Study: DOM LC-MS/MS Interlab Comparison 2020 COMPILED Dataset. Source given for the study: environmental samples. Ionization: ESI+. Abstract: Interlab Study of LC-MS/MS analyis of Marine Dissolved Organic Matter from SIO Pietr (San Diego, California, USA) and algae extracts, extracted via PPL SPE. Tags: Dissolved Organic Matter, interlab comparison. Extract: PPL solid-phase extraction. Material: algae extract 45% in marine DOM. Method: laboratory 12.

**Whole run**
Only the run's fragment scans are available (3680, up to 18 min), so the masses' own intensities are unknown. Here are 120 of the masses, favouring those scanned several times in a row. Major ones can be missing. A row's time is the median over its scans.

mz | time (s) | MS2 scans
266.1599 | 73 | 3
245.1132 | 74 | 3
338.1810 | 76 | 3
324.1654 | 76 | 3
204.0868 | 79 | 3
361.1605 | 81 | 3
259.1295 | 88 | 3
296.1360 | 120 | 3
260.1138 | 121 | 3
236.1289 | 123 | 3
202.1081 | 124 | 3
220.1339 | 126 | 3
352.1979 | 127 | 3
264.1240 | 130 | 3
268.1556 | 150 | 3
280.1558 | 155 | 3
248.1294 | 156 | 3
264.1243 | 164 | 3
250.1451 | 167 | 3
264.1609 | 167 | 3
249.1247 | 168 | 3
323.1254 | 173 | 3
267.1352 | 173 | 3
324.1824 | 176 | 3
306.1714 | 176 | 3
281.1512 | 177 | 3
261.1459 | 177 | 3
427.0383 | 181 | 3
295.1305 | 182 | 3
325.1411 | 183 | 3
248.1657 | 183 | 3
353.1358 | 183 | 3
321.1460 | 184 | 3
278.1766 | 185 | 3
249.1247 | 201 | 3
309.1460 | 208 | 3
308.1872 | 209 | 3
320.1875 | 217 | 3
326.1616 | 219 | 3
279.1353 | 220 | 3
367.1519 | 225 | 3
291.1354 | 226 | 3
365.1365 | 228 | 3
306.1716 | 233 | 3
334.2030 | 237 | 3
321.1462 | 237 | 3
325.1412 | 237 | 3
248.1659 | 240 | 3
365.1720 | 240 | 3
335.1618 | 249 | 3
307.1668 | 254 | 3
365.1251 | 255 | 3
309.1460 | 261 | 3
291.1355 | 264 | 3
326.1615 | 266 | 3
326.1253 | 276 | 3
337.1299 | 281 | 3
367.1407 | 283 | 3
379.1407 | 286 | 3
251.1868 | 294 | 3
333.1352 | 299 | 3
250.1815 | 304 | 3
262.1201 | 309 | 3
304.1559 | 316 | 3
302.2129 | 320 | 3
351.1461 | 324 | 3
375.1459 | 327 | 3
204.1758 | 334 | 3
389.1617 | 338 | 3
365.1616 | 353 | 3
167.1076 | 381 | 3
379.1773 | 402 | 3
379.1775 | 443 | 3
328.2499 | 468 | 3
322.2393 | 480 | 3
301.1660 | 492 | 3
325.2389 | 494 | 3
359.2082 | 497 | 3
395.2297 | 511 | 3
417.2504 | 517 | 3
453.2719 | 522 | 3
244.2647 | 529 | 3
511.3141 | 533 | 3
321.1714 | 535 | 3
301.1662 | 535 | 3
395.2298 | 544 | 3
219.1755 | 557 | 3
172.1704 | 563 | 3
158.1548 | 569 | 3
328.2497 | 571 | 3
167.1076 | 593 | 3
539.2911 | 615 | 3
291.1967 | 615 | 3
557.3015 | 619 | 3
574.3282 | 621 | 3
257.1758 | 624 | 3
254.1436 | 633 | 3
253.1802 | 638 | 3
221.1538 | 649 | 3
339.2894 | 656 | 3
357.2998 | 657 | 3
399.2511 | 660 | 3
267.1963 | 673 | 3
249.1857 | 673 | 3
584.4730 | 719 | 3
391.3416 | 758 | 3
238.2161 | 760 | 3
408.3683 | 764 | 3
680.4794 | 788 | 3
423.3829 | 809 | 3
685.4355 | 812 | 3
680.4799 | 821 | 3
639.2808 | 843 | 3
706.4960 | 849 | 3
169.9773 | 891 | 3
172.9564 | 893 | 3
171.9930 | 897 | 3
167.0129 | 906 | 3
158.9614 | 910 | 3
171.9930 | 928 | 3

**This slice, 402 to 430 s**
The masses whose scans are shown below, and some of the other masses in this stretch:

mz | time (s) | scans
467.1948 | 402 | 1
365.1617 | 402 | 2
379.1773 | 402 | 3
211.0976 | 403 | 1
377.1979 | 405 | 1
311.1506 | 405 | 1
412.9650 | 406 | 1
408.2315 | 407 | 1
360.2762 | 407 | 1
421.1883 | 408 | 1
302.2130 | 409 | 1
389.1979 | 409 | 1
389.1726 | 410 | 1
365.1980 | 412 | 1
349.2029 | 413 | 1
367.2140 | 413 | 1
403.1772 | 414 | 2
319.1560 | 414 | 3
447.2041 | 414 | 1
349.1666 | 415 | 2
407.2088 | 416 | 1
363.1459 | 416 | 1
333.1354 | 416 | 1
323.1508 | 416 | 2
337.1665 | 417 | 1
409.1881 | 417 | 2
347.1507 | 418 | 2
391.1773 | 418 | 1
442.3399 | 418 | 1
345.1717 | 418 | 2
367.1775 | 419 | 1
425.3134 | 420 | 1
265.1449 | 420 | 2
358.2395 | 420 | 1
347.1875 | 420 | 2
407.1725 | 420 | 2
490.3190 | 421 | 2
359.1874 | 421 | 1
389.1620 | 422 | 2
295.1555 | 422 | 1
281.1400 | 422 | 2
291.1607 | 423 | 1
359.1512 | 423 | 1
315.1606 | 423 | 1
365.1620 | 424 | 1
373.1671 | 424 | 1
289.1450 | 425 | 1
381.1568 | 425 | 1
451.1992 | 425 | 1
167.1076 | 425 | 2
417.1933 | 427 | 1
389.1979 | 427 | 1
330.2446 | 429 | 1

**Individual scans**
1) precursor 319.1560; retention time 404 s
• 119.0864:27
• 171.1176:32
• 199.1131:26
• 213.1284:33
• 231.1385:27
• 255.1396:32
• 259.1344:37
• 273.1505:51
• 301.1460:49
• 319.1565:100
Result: Composition C18H23O5+; not identified further. Estimated probability 1.00.
Assigned peaks:
  319.1565: C18H23O5+ (precursor)
  301.1460: C18H21O4+
  273.1505: C17H21O3+
  259.1344: C16H19O3+
  255.1396: C17H19O2+
  231.1385: C15H19O2+
  213.1284: C15H17O+
  199.1131: C14H15O+
  171.1176: C13H15+
  119.0864: C9H11+

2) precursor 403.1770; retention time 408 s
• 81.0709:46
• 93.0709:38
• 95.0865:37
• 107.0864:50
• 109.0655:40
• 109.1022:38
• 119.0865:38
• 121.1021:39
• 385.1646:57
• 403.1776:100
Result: Composition C22H27O7+; not identified further. Estimated probability 1.00.
Assigned peaks:
  403.1776: C22H27O7+ (precursor)
  385.1646: C22H25O6+
  119.0865: C9H11+
  109.1022: C8H13+
  109.0655: C7H9O+
  107.0864: C8H11+
  95.0865: C7H11+
  93.0709: C7H9+
  81.0709: C6H9+

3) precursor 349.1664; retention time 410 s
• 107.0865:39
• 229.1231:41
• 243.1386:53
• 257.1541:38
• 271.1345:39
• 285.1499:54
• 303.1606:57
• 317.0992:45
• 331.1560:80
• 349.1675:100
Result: Composition C19H25O6+; not identified further. Estimated probability 1.00.
Assigned peaks:
  349.1675: C19H25O6+ (precursor)
  331.1560: C19H23O5+
  303.1606: C18H23O4+
  285.1499: C18H21O3+
  271.1345: C17H19O3+
  257.1541: C17H21O2+
  243.1386: C16H19O2+
  229.1231: C15H17O2+
  107.0865: C8H11+

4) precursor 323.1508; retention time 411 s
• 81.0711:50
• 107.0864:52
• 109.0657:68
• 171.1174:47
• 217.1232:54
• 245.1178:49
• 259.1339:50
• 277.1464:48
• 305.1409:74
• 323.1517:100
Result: Ion C17H23O6+, likely [M+H]+ of C17H22O6; structure open. Estimated probability 0.83.
Assigned peaks:
  323.1517: C17H23O6+ (precursor)
  305.1409: C17H21O5+
  277.1464: C16H21O4+
  259.1339: C16H19O3+
  245.1178: C15H17O3+
  217.1232: C14H17O2+
  171.1174: C13H15+
  109.0657: C7H9O+
  107.0864: C8H11+
  81.0711: C6H9+

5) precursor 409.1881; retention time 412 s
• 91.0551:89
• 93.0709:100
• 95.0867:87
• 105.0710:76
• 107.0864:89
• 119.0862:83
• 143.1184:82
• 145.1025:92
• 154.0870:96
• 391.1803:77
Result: Ion C21H29O8+, likely [M+H]+ of C21H28O8; structure open. Estimated probability 0.95.
Assigned peaks:
  145.1025: C11H13+
  119.0862: C9H11+
  107.0864: C8H11+
  105.0710: C8H9+
  95.0867: C7H11+
  93.0709: C7H9+
  91.0551: C7H7+

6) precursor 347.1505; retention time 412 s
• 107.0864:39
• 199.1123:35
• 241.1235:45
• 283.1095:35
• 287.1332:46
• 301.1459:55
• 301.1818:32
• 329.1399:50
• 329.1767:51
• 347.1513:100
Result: Composition C19H23O6+; not identified further. Estimated probability 1.00.
Assigned peaks:
  347.1513: C19H23O6+ (precursor)
  329.1399: C19H21O5+
  301.1459: C18H21O4+
  241.1235: C16H17O2+
  199.1123: C14H15O+
  107.0864: C8H11+

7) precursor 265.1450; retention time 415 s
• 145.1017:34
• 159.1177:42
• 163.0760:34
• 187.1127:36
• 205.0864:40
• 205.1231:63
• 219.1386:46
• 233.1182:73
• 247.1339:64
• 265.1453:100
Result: Composition C15H21O4+; not identified further. Estimated probability 1.00.
Assigned peaks:
  265.1453: C15H21O4+ (precursor)
  247.1339: C15H19O3+
  233.1182: C14H17O3+
  219.1386: C14H19O2+
  205.1231: C13H17O2+
  205.0864: C12H13O3+
  187.1127: C13H15O+
  163.0760: C10H11O2+
  159.1177: C12H15+
  145.1017: C11H13+

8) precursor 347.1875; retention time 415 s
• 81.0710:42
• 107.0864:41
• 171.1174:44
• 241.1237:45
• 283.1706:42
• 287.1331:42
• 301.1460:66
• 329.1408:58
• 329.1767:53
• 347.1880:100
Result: Composition C20H27O5+; not identified further. Estimated probability 1.00.
Assigned peaks:
  347.1880: C20H27O5+ (precursor)
  329.1767: C20H25O4+
  301.1460: C18H21O4+
  283.1706: C19H23O2+
  241.1237: C16H17O2+
  171.1174: C13H15+
  107.0864: C8H11+
  81.0710: C6H9+

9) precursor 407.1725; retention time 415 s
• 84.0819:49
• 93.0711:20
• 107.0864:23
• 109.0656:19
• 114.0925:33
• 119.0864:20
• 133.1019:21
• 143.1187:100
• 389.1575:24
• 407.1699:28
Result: Low-mass fragments fit 119.0864 C9H11+, 114.0925 C6H12NO+, 109.0656 C7H9O+, 107.0864 C8H11+, 93.0711 C7H9+, 84.0819 C5H10N+.

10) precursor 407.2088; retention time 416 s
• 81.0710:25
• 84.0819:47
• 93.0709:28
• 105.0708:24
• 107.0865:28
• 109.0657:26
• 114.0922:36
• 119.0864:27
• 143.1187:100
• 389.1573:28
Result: Tentative formulas, best first: C21H26F3N4O+, score 0.54. If right, neutral C21H25F3N4O, [M+H]+. If C21H26F3N4O+: assigned ions: 143.1187 C7H15N2O+, 119.0864 C9H11+, 114.0922 C6H12NO+, 109.0657 C7H9O+, 84.0819 C5H10N+, 81.0710 C6H9+.

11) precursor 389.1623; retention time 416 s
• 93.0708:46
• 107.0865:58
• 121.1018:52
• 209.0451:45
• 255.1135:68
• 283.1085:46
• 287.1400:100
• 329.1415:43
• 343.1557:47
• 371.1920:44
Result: Ion C21H25O7+, likely [M+H]+ of C21H24O7; structure open. Estimated probability 0.81.
Assigned peaks:
  343.1557: C20H23O5+
  329.1415: C19H21O5+
  209.0451: C10H9O5+
  107.0865: C8H11+
  93.0708: C7H9+

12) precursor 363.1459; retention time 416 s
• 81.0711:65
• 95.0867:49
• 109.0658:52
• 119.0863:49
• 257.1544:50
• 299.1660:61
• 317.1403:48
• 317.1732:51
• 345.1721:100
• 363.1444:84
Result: Ion C19H23O7+, likely [M+H]+ of C19H22O7; structure open. Estimated probability 0.86.
Candidates for C19H22O7 [M+H]+, with the chance of each:
  Nagilactone C, CC(C)c1oc(=O)cc2c1C(O)C1OC(=O)C3(C)C(O)C4OC4C2(C)C13, p=0.14
  CC1C(=O)OC2CC34C5OC(=O)C3(OC3OC(=O)C(C)C34C(C)C5C)C21, p=0.04
  other, p=0.82
Assigned peaks:
  363.1444: C19H23O7+ (precursor)
  317.1403: C18H21O5+
  257.1544: C17H21O2+
  119.0863: C9H11+
  109.0658: C7H9O+
  95.0867: C7H11+
  81.0711: C6H9+

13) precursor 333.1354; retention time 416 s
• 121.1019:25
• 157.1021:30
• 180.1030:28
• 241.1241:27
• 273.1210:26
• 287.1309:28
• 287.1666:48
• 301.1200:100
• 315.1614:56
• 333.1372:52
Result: Ion formula probably C18H21O6+. Estimated probability 0.75.
Assigned peaks:
  333.1372: C18H21O6+ (precursor)
  287.1309: C17H19O4+
  241.1241: C16H17O2+
  157.1021: C12H13+

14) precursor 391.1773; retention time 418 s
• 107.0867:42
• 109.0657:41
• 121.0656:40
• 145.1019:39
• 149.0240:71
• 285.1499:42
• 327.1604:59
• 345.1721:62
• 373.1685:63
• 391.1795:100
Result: Ion C21H27O7+, likely [M+H]+ of C21H26O7; structure open. Estimated probability 0.84.
Assigned peaks:
  391.1795: C21H27O7+ (precursor)
  373.1685: C21H25O6+
  345.1721: C20H25O5+
  327.1604: C20H23O4+
  285.1499: C18H21O3+
  149.0240: C8H5O3+
  145.1019: C11H13+
  121.0656: C8H9O+
  109.0657: C7H9O+
  107.0867: C8H11+

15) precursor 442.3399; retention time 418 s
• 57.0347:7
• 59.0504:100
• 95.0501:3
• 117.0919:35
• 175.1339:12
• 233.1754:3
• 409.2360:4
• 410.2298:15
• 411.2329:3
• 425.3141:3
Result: [M+NH4]+ of C21H44O8; best candidate, uncertain: PPG (7), CC(O)COC(C)COC(C)COC(C)COC(C)COC(C)COC(C)CO. Estimated probability 0.69. Class: Organooxygen compounds.
Candidates for C21H44O8 [M+NH4]+, with the chance of each:
  PPG (7), CC(O)COC(C)COC(C)COC(C)COC(C)COC(C)COC(C)CO, p=0.69
  CC(O)COCC(C)OCC(C)OCC(C)OCC(C)OCC(C)OCC(C)O, p=0.05
  other, p=0.26
Assigned peaks:
  175.1339: C9H19O3+
  117.0919: C6H13O2+
  59.0504: C3H7O+
  57.0347: C3H5O+

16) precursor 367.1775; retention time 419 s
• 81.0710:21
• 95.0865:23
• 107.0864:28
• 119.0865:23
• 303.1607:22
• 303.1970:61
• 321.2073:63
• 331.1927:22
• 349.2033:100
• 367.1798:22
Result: Ion C19H27O7+, likely [M+H]+ of C19H26O7; structure open. Estimated probability 0.78.
Assigned peaks:
  367.1798: C19H27O7+ (precursor)
  303.1607: C18H23O4+
  119.0865: C9H11+
  107.0864: C8H11+
  95.0865: C7H11+
  81.0710: C6H9+

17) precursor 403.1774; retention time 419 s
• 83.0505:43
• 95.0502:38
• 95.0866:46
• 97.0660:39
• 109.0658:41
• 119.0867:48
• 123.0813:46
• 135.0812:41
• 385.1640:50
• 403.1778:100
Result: Composition C22H27O7+; not identified further. Estimated probability 1.00.
Assigned peaks:
  403.1778: C22H27O7+ (precursor)
  119.0867: C9H11+
  109.0658: C7H9O+
  97.0660: C6H9O+
  95.0866: C7H11+
  95.0502: C6H7O+
  83.0505: C5H7O+

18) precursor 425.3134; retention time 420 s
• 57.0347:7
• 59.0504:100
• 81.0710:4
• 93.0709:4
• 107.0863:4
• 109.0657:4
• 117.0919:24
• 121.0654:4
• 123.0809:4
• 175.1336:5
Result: Appears at about the same time as scan 15, and the two masses fit one molecule, C21H44O8, as [M+NH4]+ there and [M+H]+ here. [M+H]+ of C21H44O8, probably PPG (7), CC(O)COC(C)COC(C)COC(C)COC(C)COC(C)COC(C)CO. Estimated probability 0.78.
Candidates for C21H44O8 [M+H]+, with the chance of each:
  PPG (7), CC(O)COC(C)COC(C)COC(C)COC(C)COC(C)COC(C)CO, p=0.78
  other, p=0.22
Assigned peaks:
  175.1336: C9H19O3+
  117.0919: C6H13O2+
  109.0657: C7H9O+
  107.0863: C8H11+
  81.0710: C6H9+
  59.0504: C3H7O+
  57.0347: C3H5O+

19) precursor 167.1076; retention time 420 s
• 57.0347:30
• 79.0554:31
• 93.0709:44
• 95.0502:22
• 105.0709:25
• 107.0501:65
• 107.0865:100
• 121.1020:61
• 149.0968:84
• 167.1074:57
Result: Ion C10H15O2+, likely [M+H]+ of C10H14O2; structure open. Estimated probability 0.78.
Assigned peaks:
  167.1074: C10H15O2+ (precursor)
  149.0968: C10H13O+
  107.0865: C8H11+
  107.0501: C7H7O+
  105.0709: C8H9+
  95.0502: C6H7O+
  93.0709: C7H9+
  79.0554: C6H7+
  57.0347: C3H5O+

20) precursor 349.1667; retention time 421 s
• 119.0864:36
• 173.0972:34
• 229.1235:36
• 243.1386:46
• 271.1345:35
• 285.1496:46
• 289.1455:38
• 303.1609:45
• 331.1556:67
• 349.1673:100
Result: Composition C19H25O6+; not identified further. Estimated probability 1.00.
Assigned peaks:
  349.1673: C19H25O6+ (precursor)
  331.1556: C19H23O5+
  303.1609: C18H23O4+
  289.1455: C17H21O4+
  285.1496: C18H21O3+
  271.1345: C17H19O3+
  243.1386: C16H19O2+
  229.1235: C15H17O2+
  173.0972: C12H13O+
  119.0864: C9H11+

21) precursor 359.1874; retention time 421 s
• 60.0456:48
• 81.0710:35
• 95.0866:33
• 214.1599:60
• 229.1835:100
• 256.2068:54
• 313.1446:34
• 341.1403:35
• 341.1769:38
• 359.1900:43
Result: Ion C21H27O5+, likely [M+H]+ of C21H26O5; structure open. Estimated probability 0.84.
Assigned peaks:
  359.1900: C21H27O5+ (precursor)
  341.1769: C21H25O4+
  313.1446: C19H21O4+
  95.0866: C7H11+
  81.0710: C6H9+

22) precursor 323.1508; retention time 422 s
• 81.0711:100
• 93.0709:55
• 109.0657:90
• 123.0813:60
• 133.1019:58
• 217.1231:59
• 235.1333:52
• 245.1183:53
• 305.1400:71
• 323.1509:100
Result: Ion C17H23O6+, likely [M+H]+ of C17H22O6; structure open. Estimated probability 0.83.
Assigned peaks:
  323.1509: C17H23O6+ (precursor)
  305.1400: C17H21O5+
  245.1183: C15H17O3+
  235.1333: C14H19O3+
  217.1231: C14H17O2+
  109.0657: C7H9O+
  93.0709: C7H9+
  81.0711: C6H9+

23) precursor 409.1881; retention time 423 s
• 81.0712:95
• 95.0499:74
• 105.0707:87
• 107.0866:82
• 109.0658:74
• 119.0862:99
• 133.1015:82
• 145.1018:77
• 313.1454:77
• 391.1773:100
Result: Ion C21H29O8+, likely [M+H]+ of C21H28O8; structure open. Estimated probability 0.95.
Assigned peaks:
  391.1773: C21H27O7+
  313.1454: C19H21O4+
  145.1018: C11H13+
  119.0862: C9H11+
  109.0658: C7H9O+
  107.0866: C8H11+
  105.0707: C8H9+
  95.0499: C6H7O+
  81.0712: C6H9+

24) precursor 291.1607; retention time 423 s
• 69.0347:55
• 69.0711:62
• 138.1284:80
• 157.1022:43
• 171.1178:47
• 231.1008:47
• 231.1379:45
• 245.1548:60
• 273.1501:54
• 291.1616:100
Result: Ion C17H23O4+, likely [M+H]+ of C17H22O4; structure open. Estimated probability 0.84.
Assigned peaks:
  291.1616: C17H23O4+ (precursor)
  273.1501: C17H21O3+
  245.1548: C16H21O2+
  171.1178: C13H15+
  157.1022: C12H13+
  69.0711: C5H9+
  69.0347: C4H5O+

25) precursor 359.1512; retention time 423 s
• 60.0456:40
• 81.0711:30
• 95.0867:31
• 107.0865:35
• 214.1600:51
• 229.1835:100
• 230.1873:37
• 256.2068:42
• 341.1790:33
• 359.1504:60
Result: Ion C20H23O6+, likely [M+H]+ of C20H22O6; structure open. Estimated probability 0.85.
Assigned peaks:
  359.1504: C20H23O6+ (precursor)
  107.0865: C8H11+
  95.0867: C7H11+
  81.0711: C6H9+

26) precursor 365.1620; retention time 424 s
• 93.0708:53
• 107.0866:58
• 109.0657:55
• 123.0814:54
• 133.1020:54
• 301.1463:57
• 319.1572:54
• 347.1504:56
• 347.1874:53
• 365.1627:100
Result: Ion C19H25O7+, likely [M+H]+ of C19H24O7; structure open. Estimated probability 0.88.
Assigned peaks:
  365.1627: C19H25O7+ (precursor)
  347.1504: C19H23O6+
  319.1572: C18H23O5+
  301.1463: C18H21O4+
  109.0657: C7H9O+
  107.0866: C8H11+
  93.0708: C7H9+

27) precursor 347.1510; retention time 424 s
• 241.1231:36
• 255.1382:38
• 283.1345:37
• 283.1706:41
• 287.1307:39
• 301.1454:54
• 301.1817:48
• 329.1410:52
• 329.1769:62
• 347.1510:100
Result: Ion formula probably C19H23O6+. A better scan would help confirm this. Estimated probability 0.89.
Assigned peaks:
  347.1510: C19H23O6+ (precursor)
  329.1410: C19H21O5+
  301.1454: C18H21O4+
  287.1307: C17H19O4+
  283.1345: C18H19O3+
  255.1382: C17H19O2+
  241.1231: C16H17O2+

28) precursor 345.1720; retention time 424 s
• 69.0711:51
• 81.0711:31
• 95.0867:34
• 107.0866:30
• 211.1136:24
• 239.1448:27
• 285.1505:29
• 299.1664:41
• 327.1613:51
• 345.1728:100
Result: Composition C20H25O5+; not identified further. Estimated probability 1.00.
Assigned peaks:
  345.1728: C20H25O5+ (precursor)
  327.1613: C20H23O4+
  299.1664: C19H23O3+
  285.1505: C18H21O3+
  239.1448: C17H19O+
  211.1136: C15H15O+
  107.0866: C8H11+
  95.0867: C7H11+
  81.0711: C6H9+
  69.0711: C5H9+

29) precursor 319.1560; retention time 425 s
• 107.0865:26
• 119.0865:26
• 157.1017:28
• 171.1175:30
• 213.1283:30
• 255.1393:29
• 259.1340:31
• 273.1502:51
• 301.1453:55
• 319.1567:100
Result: Composition C18H23O5+; not identified further. Estimated probability 1.00.
Assigned peaks:
  319.1567: C18H23O5+ (precursor)
  301.1453: C18H21O4+
  273.1502: C17H21O3+
  259.1340: C16H19O3+
  255.1393: C17H19O2+
  213.1283: C15H17O+
  171.1175: C13H15+
  157.1017: C12H13+
  119.0865: C9H11+
  107.0865: C8H11+

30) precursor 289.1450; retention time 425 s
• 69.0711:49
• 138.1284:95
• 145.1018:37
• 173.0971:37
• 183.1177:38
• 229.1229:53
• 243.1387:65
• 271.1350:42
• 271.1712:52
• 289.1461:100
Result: Composition C17H21O4+; not identified further. Estimated probability 1.00.
Assigned peaks:
  289.1461: C17H21O4+ (precursor)
  271.1350: C17H19O3+
  243.1387: C16H19O2+
  229.1229: C15H17O2+
  183.1177: C14H15+
  173.0971: C12H13O+
  145.1018: C11H13+
  69.0711: C5H9+

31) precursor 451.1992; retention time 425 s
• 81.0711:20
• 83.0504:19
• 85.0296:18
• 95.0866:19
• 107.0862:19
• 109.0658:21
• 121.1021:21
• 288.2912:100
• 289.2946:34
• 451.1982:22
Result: Ion C23H31O9+, likely [M+H]+ of C23H30O9; structure open. Estimated probability 0.90.
Assigned peaks:
  451.1982: C23H31O9+ (precursor)
  109.0658: C7H9O+
  107.0862: C8H11+
  95.0866: C7H11+
  85.0296: C4H5O2+
  83.0504: C5H7O+
  81.0711: C6H9+

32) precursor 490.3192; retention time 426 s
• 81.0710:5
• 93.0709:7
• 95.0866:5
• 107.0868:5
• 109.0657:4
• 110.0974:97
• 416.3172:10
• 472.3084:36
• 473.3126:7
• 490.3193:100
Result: Composition C28H44NO6+; not identified further. Estimated probability 0.98.
Assigned peaks:
  490.3193: C28H44NO6+ (precursor)
  472.3084: C28H42NO5+
  416.3172: C26H42NO3+
  110.0974: C7H12N+
  109.0657: C7H9O+
  107.0868: C8H11+
  95.0866: C7H11+
  93.0709: C7H9+
  81.0710: C6H9+

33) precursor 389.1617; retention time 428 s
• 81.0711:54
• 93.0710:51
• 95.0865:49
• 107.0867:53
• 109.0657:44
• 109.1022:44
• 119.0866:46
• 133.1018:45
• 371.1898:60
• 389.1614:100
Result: Elutes with scan 16, and the two masses fit one molecule, C19H26O7, as [M+H]+ there and [M+Na]+ here. Going by this scan only: Ion formula probably C21H25O7+. Estimated probability 0.82.
Assigned peaks:
  389.1614: C21H25O7+ (precursor)
  119.0866: C9H11+
  109.1022: C8H13+
  109.0657: C7H9O+
  107.0867: C8H11+
  95.0865: C7H11+
  93.0710: C7H9+
  81.0711: C6H9+

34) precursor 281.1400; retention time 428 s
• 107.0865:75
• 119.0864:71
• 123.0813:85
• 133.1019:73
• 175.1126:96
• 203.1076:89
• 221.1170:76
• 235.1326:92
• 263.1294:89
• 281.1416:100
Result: Ion C15H21O5+, likely [M+H]+ of C15H20O5; structure open. Estimated probability 0.83.
Assigned peaks:
  281.1416: C15H21O5+ (precursor)
  263.1294: C15H19O4+
  203.1076: C13H15O2+
  175.1126: C12H15O+
  119.0864: C9H11+
  107.0865: C8H11+

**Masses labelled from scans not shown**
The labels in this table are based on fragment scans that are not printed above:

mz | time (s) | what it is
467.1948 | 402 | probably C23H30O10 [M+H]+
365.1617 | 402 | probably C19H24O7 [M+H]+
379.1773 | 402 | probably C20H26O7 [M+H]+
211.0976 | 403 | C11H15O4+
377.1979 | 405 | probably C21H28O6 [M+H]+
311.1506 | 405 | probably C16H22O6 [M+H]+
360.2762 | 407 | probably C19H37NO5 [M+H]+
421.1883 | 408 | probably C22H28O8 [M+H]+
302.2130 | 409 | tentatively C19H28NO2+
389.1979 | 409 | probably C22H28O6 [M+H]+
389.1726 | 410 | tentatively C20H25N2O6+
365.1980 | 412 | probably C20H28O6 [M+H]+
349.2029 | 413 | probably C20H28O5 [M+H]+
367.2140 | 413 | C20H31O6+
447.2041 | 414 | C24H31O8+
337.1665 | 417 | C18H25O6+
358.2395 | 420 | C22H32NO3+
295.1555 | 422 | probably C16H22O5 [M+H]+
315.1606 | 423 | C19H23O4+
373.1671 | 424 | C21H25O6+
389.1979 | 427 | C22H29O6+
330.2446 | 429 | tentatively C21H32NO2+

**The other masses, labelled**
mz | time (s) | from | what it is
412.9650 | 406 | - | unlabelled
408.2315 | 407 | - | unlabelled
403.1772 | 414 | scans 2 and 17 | C22H27O7+
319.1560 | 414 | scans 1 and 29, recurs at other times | C18H23O5+ (perhaps background, or a peak's tail)
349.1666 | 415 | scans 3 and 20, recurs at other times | C19H25O6+ (perhaps background, or a peak's tail)
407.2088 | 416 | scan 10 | unlabelled
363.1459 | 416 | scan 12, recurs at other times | probably C19H22O7 [M+H]+ (perhaps background, or a peak's tail)
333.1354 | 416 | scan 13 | tentatively C18H21O6+
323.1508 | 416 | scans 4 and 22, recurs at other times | probably C17H22O6 [M+H]+ (perhaps background, or a peak's tail)
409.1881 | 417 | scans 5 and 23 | probably C21H28O8 [M+H]+
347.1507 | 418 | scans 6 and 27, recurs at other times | C19H23O6+ (perhaps background, or a peak's tail)
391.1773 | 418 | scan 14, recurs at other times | probably C21H26O7 [M+H]+ (perhaps background, or a peak's tail)
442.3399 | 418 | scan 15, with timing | probably [M+NH4]+ of the molecule that gives 425.3134 (likely PPG (7)), usually a lab contaminant
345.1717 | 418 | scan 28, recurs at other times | C20H25O5+ (perhaps background, or a peak's tail)
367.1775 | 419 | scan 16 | probably C19H26O7 [M+H]+
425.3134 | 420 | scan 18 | likely PPG (7), C21H44O8 [M+H]+, usually a lab contaminant
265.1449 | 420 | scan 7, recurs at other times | C15H21O4+ (perhaps background, or a peak's tail)
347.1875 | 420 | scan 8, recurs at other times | C20H27O5+ (perhaps background, or a peak's tail)
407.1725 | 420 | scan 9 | unlabelled
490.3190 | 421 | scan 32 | C28H44NO6+
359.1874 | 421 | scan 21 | probably C21H26O5 [M+H]+
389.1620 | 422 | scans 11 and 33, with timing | probably C21H24O7 [M+H]+, though it may just be [M+Na]+ of the molecule that gives 367.1775 (C19H26O7)
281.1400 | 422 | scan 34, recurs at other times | probably C15H20O5 [M+H]+ (perhaps background, or a peak's tail)
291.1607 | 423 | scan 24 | probably C17H22O4 [M+H]+
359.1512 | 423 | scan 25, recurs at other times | probably C20H22O6 [M+H]+ (perhaps background, or a peak's tail)
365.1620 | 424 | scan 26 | probably C19H24O7 [M+H]+
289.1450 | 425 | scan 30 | C17H21O4+
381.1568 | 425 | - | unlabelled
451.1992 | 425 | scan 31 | probably C23H30O9 [M+H]+
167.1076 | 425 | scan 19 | probably C10H14O2 [M+H]+
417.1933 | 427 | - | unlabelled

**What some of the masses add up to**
- At 420 s, 2 masses probably come from one molecule, likely PPG (7) (C21H44O8), usually a lab contaminant: 425.3134 [M+H]+ and 442.3399 [M+NH4]+.